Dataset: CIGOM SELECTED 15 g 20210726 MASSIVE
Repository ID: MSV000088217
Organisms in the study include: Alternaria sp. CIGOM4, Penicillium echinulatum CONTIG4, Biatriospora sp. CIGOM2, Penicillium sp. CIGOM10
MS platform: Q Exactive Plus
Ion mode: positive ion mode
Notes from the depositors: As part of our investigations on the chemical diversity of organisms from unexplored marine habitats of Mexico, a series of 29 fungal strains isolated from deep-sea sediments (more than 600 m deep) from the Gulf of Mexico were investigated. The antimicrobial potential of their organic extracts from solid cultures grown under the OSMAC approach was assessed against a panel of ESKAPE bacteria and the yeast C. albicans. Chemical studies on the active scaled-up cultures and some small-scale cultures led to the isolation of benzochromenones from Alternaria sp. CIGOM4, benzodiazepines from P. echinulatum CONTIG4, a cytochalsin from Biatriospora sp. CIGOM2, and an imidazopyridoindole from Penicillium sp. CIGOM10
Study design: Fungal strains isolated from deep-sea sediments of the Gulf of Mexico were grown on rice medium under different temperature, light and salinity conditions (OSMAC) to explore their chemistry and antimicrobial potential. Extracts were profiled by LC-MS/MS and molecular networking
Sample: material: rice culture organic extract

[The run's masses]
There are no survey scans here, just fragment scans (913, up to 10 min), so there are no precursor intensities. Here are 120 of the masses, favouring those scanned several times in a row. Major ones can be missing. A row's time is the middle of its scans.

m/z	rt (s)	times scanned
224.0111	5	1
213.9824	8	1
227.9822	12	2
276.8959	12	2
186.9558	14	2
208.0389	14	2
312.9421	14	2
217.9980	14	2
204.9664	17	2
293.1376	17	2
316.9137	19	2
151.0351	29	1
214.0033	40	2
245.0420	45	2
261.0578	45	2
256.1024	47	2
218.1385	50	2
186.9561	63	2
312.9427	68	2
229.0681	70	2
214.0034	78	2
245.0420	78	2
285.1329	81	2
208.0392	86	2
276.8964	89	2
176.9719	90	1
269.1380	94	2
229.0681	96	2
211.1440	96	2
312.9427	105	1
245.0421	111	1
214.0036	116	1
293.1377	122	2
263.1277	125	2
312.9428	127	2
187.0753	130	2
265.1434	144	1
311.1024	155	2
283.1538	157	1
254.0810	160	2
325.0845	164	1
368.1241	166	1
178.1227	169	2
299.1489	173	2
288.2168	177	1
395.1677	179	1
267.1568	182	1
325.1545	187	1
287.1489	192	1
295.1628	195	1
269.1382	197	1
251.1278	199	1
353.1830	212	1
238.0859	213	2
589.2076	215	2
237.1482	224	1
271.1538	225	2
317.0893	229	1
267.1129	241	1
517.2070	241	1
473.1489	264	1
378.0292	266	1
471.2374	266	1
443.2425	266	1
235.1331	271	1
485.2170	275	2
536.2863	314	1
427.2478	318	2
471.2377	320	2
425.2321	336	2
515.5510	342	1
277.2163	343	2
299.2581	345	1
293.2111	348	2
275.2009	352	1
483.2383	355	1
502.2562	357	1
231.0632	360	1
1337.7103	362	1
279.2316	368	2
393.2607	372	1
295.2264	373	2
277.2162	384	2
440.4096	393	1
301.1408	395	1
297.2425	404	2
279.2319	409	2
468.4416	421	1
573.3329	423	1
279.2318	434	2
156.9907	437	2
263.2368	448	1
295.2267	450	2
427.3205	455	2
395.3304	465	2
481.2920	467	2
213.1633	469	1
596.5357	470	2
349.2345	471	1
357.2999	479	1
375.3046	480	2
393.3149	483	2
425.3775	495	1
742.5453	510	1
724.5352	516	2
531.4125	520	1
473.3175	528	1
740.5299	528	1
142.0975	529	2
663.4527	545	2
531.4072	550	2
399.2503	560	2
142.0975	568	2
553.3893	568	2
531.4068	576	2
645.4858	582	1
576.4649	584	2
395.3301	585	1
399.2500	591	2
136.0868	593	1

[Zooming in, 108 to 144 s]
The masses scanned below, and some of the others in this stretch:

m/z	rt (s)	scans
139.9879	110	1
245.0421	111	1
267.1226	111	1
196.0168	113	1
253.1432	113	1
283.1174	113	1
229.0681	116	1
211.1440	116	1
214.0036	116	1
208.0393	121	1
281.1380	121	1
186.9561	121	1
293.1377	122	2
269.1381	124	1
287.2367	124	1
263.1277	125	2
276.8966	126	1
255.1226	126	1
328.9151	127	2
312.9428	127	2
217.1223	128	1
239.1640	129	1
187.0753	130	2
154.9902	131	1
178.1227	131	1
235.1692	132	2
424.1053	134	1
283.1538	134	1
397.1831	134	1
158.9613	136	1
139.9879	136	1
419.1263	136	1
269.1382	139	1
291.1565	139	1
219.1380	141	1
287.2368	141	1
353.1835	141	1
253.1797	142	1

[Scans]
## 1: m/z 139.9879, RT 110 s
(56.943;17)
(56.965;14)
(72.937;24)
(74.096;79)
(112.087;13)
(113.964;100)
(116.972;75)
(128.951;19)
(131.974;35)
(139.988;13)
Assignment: Likely inorganic or metal-containing ion. (p = 0.80)

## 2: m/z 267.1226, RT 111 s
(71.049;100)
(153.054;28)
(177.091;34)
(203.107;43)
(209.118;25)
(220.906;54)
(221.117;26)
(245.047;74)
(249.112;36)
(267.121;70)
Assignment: Ion formula C14H19O5+; adduct and structure open. (p = 1.00).
Fragment ions: 267.121 precursor | 249.112 C14H17O4+ (loss of H2O) | 221.117 C13H17O3+ (loss of CH2O2) | 209.118 C12H17O3+ (loss of C2H2O2) | 203.107 C13H15O2+ (loss of CH2O2 + H2O) | 177.091 C11H13O2+ (loss of C3H6O3) | 153.054 C8H9O3+ (loss of C6H10O2) | 71.049 C4H7O+ (loss of C10H12O4)

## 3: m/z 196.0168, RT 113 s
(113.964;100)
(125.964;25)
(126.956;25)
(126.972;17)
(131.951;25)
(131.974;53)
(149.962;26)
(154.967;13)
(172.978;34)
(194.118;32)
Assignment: Likely inorganic or metal-containing ion. (p = 0.80)

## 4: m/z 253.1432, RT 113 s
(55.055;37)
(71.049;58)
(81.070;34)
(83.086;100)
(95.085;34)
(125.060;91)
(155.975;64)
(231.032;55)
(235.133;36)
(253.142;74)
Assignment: Precursor loses H2O to 235.133. Small ions: 125.060 C7H9O2+, 95.085 C7H11+, 83.086 C6H11+, 81.070 C6H9+, 71.049 C4H7O+, 55.055 C4H7+. No confident formula. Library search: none.

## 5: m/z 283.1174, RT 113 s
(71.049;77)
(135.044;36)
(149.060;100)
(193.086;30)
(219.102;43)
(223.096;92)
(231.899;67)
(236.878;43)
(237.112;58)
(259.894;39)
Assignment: Likely formula C14H18O6 ([M+H]+, ion C14H19O6+). (p = 0.89).
Fragment ions: 237.112 C13H17O4+ (loss of CH2O2) | 223.096 C12H15O4+ (loss of C2H4O2) | 219.102 C13H15O3+ (loss of CH2O2 + H2O) | 193.086 C11H13O3+ (loss of C3H6O3) | 149.060 C9H9O2+ (loss of C5H10O4) | 135.044 C8H7O2+ (loss of C6H12O4) | 71.049 C4H7O+

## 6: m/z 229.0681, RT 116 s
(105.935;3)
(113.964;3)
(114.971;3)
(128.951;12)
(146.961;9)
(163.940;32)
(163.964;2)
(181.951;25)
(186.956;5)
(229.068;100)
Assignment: Best ion formula, uncertain: C8H14NaO6+. Another ion of the same compound would help confirm this.

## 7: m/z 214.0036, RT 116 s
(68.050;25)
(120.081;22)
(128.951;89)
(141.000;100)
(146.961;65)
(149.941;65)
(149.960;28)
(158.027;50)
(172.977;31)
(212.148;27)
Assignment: No confident formula. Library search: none.

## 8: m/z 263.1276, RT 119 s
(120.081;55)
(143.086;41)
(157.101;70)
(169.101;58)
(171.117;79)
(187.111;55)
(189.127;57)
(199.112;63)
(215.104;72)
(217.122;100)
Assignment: Precursor loses CH2O2 to 217.122, CH2O2 + H2O to 199.112, C2H2O3 to 189.127. Small ions: 171.117 C13H15+, 169.101 C13H13+, 157.101 C12H13+, 143.086 C11H11+, 120.081 C8H10N+. Possible markers: 120.081 (phenylalanine immonium). No confident formula. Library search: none.

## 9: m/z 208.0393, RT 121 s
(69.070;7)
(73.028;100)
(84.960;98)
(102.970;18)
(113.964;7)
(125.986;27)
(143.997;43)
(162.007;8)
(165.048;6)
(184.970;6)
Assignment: Small ions: 73.028 C3H5O2+. No confident formula. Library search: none.

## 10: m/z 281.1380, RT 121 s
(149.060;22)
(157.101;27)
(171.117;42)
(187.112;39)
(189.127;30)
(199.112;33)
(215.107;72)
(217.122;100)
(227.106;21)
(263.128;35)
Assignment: Likely formula C15H20O5 ([M+H]+, ion C15H21O5+). (p = 0.92).
Fragment ions: 263.128 C15H19O4+ (loss of H2O) | 227.106 C15H15O2+ (loss of 3 H2O) | 217.122 C14H17O2+ (loss of CH2O2 + H2O) | 215.107 C14H15O2+ | 199.112 C14H15O+ | 189.127 C13H17O+ (loss of C2H4O4) | 187.112 C13H15O+ (loss of C2H6O4) | 171.117 C13H15+ (loss of C2H6O5) | 157.101 C12H13+ (loss of C3H8O5) | 149.060 C9H9O2+ (loss of C6H12O3)

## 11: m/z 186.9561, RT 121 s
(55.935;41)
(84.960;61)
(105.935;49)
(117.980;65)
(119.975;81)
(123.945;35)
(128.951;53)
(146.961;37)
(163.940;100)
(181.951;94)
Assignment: Likely inorganic or metal-containing ion. (p = 0.80)

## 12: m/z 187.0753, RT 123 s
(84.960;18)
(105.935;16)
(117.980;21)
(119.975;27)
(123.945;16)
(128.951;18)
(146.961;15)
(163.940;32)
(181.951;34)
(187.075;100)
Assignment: Likely inorganic or metal-containing ion. (p = 0.80)

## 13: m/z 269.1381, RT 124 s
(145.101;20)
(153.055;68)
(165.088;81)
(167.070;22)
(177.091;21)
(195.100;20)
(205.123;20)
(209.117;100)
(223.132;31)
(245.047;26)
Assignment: Likely formula C14H20O5 ([M+H]+, ion C14H21O5+). (p = 0.92).
Fragment ions: 223.132 C13H19O3+ (loss of CH2O2) | 209.117 C12H17O3+ (loss of C2H4O2) | 205.123 C13H17O2+ (loss of CH2O2 + H2O) | 177.091 C11H13O2+ (loss of C3H8O3) | 167.070 C9H11O3+ (loss of C5H10O2) | 153.055 C8H9O3+ (loss of C6H12O2) | 145.101 C11H13+ (loss of C3H8O5)

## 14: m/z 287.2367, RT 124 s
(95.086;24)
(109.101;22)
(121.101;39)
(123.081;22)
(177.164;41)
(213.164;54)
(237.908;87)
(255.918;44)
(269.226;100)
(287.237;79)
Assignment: Ion formula C20H31O+; adduct and structure open. (p = 0.98).
Fragment ions: 287.237 precursor | 269.226 C20H29+ (loss of H2O) | 213.164 C16H21+ (loss of C4H10O) | 177.164 C13H21+ (loss of C7H10O) | 123.081 C8H11O+ (loss of C12H20) | 121.101 C9H13+ (loss of C11H18O) | 109.101 C8H13+ (loss of C12H18O) | 95.086 C7H11+ (loss of C13H20O)

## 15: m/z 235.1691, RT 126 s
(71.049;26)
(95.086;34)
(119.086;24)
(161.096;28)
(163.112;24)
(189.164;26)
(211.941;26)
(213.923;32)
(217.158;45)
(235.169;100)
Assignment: Ion formula C15H23O2+; adduct and structure open. (p = 1.00).
Fragment ions: 235.169 precursor | 217.158 C15H21O+ (loss of H2O) | 189.164 C14H21+ (loss of CH2O2) | 163.112 C11H15O+ (loss of C4H8O) | 161.096 C11H13O+ (loss of C4H10O) | 119.086 C9H11+ (loss of C6H12O2) | 95.086 C7H11+ (loss of C8H12O2) | 71.049 C4H7O+ (loss of C11H16O)

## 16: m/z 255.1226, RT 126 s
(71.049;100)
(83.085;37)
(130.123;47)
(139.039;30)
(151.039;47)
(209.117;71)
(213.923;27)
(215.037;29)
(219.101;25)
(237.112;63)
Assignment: Likely formula C13H18O5 ([M+H]+, ion C13H19O5+). (p = 0.91).
Fragment ions: 237.112 C13H17O4+ (loss of H2O) | 219.101 C13H15O3+ (loss of 2 H2O) | 209.117 C12H17O3+ (loss of CH2O2) | 151.039 C8H7O3+ (loss of C5H12O2) | 139.039 C7H7O3+ (loss of C6H12O2) | 83.085 C6H11+ (loss of C7H8O5) | 71.049 C4H7O+ (loss of C9H12O4)

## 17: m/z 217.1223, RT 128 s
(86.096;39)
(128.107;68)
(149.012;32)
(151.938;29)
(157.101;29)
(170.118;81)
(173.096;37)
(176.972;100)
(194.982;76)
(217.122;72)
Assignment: Precursor loses C2H4O2 to 157.101. Small ions: 157.101 C12H13+, 86.096 C5H12N+. Possible markers: 86.096 (leucine or isoleucine immonium). No confident formula. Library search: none.

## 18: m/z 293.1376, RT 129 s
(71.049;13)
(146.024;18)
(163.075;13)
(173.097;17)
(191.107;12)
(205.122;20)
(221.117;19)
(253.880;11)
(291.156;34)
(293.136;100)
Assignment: Small ions: 71.049 C4H7O+. No confident formula. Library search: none.

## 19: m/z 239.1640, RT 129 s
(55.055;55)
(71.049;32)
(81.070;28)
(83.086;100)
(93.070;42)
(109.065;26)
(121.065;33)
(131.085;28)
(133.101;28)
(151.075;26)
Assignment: Ion formula C14H23O3+; adduct and structure open. (p = 0.99).
Fragment ions: 151.075 C9H11O2+ (loss of C5H12O) | 133.101 C10H13+ (loss of C4H10O3) | 131.085 C10H11+ | 121.065 C8H9O+ (loss of C6H14O2) | 109.065 C7H9O+ (loss of C7H14O2) | 93.070 C7H9+ (loss of C7H14O3) | 83.086 C6H11+ (loss of C8H12O3) | 81.070 C6H9+ (loss of C8H14O3) | 71.049 C4H7O+ (loss of C10H16O2) | 55.055 C4H7+ (loss of C10H16O3)

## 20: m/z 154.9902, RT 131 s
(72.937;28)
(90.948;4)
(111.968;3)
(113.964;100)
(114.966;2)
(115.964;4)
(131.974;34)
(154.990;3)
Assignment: Likely inorganic or metal-containing ion. (p = 0.80)

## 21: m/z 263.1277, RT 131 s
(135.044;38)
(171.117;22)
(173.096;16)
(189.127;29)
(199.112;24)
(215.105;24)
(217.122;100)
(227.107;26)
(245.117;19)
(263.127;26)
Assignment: Appears at about the same time as scan 10, and the two masses fit one molecule, C15H20O5, as [M+H]+ there and [M+H-H2O]+ here. The ion is then C15H19O4+.
Fragment ions: 245.117 C15H17O3+ (loss of H2O) | 227.107 C15H15O2+ (loss of 2 H2O) | 217.122 C14H17O2+ (loss of CH2O2) | 199.112 C14H15O+ (loss of CH2O2 + H2O) | 189.127 C13H17O+ (loss of C2H2O3) | 173.096 C12H13O+ (loss of C3H6O3) | 171.117 C13H15+ (loss of C2H4O4) | 135.044 C8H7O2+ (loss of C7H12O2)

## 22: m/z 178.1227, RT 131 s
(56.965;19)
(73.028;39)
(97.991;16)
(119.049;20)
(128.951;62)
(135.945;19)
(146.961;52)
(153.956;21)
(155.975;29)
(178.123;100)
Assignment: Ion formula C11H16NO+; adduct and structure open. Some main peaks are unassigned, so the spectrum may be mixed.

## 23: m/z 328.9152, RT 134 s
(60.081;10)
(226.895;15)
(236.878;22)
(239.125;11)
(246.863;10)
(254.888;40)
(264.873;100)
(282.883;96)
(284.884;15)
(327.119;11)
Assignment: Likely inorganic or metal-containing ion. (p = 0.80)

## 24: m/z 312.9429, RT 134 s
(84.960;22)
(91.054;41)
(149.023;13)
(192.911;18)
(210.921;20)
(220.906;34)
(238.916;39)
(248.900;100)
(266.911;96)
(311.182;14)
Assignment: Likely inorganic or metal-containing ion. (p = 0.80)

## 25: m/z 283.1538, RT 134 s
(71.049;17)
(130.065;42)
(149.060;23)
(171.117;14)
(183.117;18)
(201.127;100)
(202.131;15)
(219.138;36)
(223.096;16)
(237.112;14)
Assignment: Likely formula C15H22O5 ([M+H]+, ion C15H23O5+). (p = 0.98).
Candidates for C15H22O5 [M+H]+, with the chance of each: 6% CC(C)(O)C1=CCC23COC(C2)C(O)(C(=O)O)CCC13 | 4% Penigrisacid D, C=C(C)C1(O)CCC23COC(C2)C(O)(C(=O)O)CCC31 | 90% none of these
Fragment ions: 237.112 C13H17O4+ (loss of C2H6O) | 223.096 C12H15O4+ (loss of C3H8O) | 219.138 C14H19O2+ (loss of CH2O2 + H2O) | 201.127 C14H17O+ | 183.117 C14H15+ | 171.117 C13H15+ | 149.060 C9H9O2+ (loss of C6H14O3) | 71.049 C4H7O+

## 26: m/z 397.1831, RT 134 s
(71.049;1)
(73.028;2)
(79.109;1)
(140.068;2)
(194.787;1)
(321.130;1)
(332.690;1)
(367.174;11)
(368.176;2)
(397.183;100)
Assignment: Best ion formula, uncertain: C18H30NaO8+.

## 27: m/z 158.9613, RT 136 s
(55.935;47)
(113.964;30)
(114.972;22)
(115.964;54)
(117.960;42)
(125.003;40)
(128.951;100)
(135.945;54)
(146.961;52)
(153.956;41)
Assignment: Likely salt cluster ion. (p = 0.80)

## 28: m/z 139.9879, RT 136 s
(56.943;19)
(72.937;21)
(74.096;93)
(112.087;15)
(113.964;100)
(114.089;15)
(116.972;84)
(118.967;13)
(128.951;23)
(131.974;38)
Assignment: Likely inorganic or metal-containing ion. (p = 0.80)

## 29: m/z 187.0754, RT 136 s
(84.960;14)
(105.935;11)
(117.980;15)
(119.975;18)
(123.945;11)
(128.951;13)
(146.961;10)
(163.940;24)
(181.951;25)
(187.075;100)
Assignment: Likely inorganic or metal-containing ion. (p = 0.80)

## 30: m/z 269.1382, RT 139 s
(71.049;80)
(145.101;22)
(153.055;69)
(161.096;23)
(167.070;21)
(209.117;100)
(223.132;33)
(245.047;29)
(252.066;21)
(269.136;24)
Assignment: Ion formula C14H21O5+; adduct and structure open. (p = 0.99).
Fragment ions: 269.136 precursor | 223.132 C13H19O3+ (loss of CH2O2) | 209.117 C12H17O3+ (loss of C2H4O2) | 167.070 C9H11O3+ (loss of C5H10O2) | 161.096 C11H13O+ (loss of C3H8O4) | 153.055 C8H9O3+ (loss of C6H12O2) | 145.101 C11H13+ (loss of C3H8O5) | 71.049 C4H7O+ (loss of C10H14O4)

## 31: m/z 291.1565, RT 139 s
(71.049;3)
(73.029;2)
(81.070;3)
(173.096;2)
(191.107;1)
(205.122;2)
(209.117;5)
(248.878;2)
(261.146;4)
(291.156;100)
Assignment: Precursor loses CH2O to 261.146. Small ions: 81.070 C6H9+, 73.029 C3H5O2+, 71.049 C4H7O+. No confident formula. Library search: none.

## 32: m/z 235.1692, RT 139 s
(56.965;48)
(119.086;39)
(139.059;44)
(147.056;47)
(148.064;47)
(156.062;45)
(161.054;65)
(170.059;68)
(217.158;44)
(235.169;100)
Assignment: Ion formula C15H23O2+; adduct and structure open. (p = 0.99).
Fragment ions: 235.169 precursor | 217.158 C15H21O+ (loss of H2O) | 119.086 C9H11+ (loss of C6H12O2)

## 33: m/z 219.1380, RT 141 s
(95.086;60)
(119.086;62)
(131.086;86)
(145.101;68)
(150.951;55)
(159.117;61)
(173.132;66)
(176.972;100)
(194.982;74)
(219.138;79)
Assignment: Ion formula C14H19O2+; adduct and structure open. (p = 0.96).
Fragment ions: 219.138 precursor | 173.132 C13H17+ (loss of CH2O2) | 159.117 C12H15+ (loss of C2H4O2) | 145.101 C11H13+ (loss of C3H6O2) | 131.086 C10H11+ (loss of C4H8O2) | 119.086 C9H11+ (loss of C5H8O2) | 95.086 C7H11+ (loss of C7H8O2)

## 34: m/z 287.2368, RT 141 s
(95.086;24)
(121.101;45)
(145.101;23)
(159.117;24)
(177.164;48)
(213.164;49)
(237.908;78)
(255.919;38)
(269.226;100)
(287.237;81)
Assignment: Ion formula C20H31O+; adduct and structure open. (p = 0.98).
Fragment ions: 287.237 precursor | 269.226 C20H29+ (loss of H2O) | 213.164 C16H21+ (loss of C4H10O) | 177.164 C13H21+ (loss of C7H10O) | 159.117 C12H15+ (loss of C8H16O) | 145.101 C11H13+ (loss of C9H18O) | 121.101 C9H13+ (loss of C11H18O) | 95.086 C7H11+ (loss of C13H20O)

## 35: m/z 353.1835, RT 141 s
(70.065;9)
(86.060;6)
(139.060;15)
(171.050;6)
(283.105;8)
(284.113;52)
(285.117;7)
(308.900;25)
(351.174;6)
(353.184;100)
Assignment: Likely formula C19H26N2O3 ([M+Na]+, ion C19H26N2NaO3+). (p = 0.90).
Fragment ions: 353.184 precursor | 284.113 C14H17N2NaO3+• | 283.105 C14H16N2NaO3+ (loss of C5H10) | 86.060 C4H8NO+ | 70.065 C4H8N+

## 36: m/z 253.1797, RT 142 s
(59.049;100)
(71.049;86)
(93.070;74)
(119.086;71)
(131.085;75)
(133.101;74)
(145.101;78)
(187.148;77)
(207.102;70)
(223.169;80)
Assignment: Likely formula C15H24O3 ([M+H]+, ion C15H25O3+). (p = 0.98).
Fragment ions: 223.169 C14H23O2+ (loss of CH2O) | 187.148 C14H19+ | 133.101 C10H13+ (loss of C5H12O3) | 131.085 C10H11+ | 119.086 C9H11+ (loss of C6H14O3) | 93.070 C7H9+ (loss of C8H16O3) | 71.049 C4H7O+ (loss of C11H18O2) | 59.049 C3H7O+ (loss of C12H18O2)

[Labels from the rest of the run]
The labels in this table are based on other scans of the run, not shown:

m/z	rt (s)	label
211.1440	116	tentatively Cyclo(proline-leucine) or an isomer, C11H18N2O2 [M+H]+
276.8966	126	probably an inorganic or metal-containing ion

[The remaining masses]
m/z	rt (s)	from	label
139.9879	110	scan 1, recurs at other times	probably an inorganic or metal-containing ion (perhaps background, or a peak's tail)
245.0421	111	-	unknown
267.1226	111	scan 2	C14H19O5+
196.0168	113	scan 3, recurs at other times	probably an inorganic or metal-containing ion (perhaps background, or a peak's tail)
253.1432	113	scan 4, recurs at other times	unknown (perhaps background, or a peak's tail)
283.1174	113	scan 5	probably C14H18O6 [M+H]+
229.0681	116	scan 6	tentatively C8H14NaO6+
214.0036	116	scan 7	unknown
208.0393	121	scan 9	unknown
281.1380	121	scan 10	probably C15H20O5 [M+H]+
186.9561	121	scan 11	probably an inorganic or metal-containing ion
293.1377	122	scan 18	unknown
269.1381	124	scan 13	probably C14H20O5 [M+H]+
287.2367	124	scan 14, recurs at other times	C20H31O+ (perhaps background, or a peak's tail)
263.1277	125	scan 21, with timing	probably [M+H-H2O]+ of the molecule that gives 281.1380 (C15H20O5)
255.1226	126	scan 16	probably C13H18O5 [M+H]+
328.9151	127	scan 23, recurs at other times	probably an inorganic or metal-containing ion (perhaps background, or a peak's tail)
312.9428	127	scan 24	probably an inorganic or metal-containing ion
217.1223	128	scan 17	unknown
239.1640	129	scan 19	C14H23O3+
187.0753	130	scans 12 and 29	probably an inorganic or metal-containing ion
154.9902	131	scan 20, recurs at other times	probably an inorganic or metal-containing ion (perhaps background, or a peak's tail)
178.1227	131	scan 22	probably C11H16NO+ (the spectrum may be mixed)
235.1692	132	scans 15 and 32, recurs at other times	C15H23O2+ (perhaps background, or a peak's tail)
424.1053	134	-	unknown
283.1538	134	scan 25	probably C15H22O5 [M+H]+
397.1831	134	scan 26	tentatively C18H30NaO8+
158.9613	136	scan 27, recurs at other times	probably a salt cluster ion (perhaps background, or a peak's tail)
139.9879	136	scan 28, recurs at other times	probably an inorganic or metal-containing ion (perhaps background, or a peak's tail)
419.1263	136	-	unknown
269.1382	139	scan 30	C14H21O5+
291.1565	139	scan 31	unknown
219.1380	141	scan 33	C14H19O2+
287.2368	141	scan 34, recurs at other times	C20H31O+ (perhaps background, or a peak's tail)
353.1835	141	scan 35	probably C19H26N2O3 [M+Na]+
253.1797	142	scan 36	probably C15H24O3 [M+H]+

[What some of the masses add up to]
- At 121 s, 2 masses probably come from one molecule, C15H20O5: 281.1380 [M+H]+ and 263.1277 [M+H-H2O]+.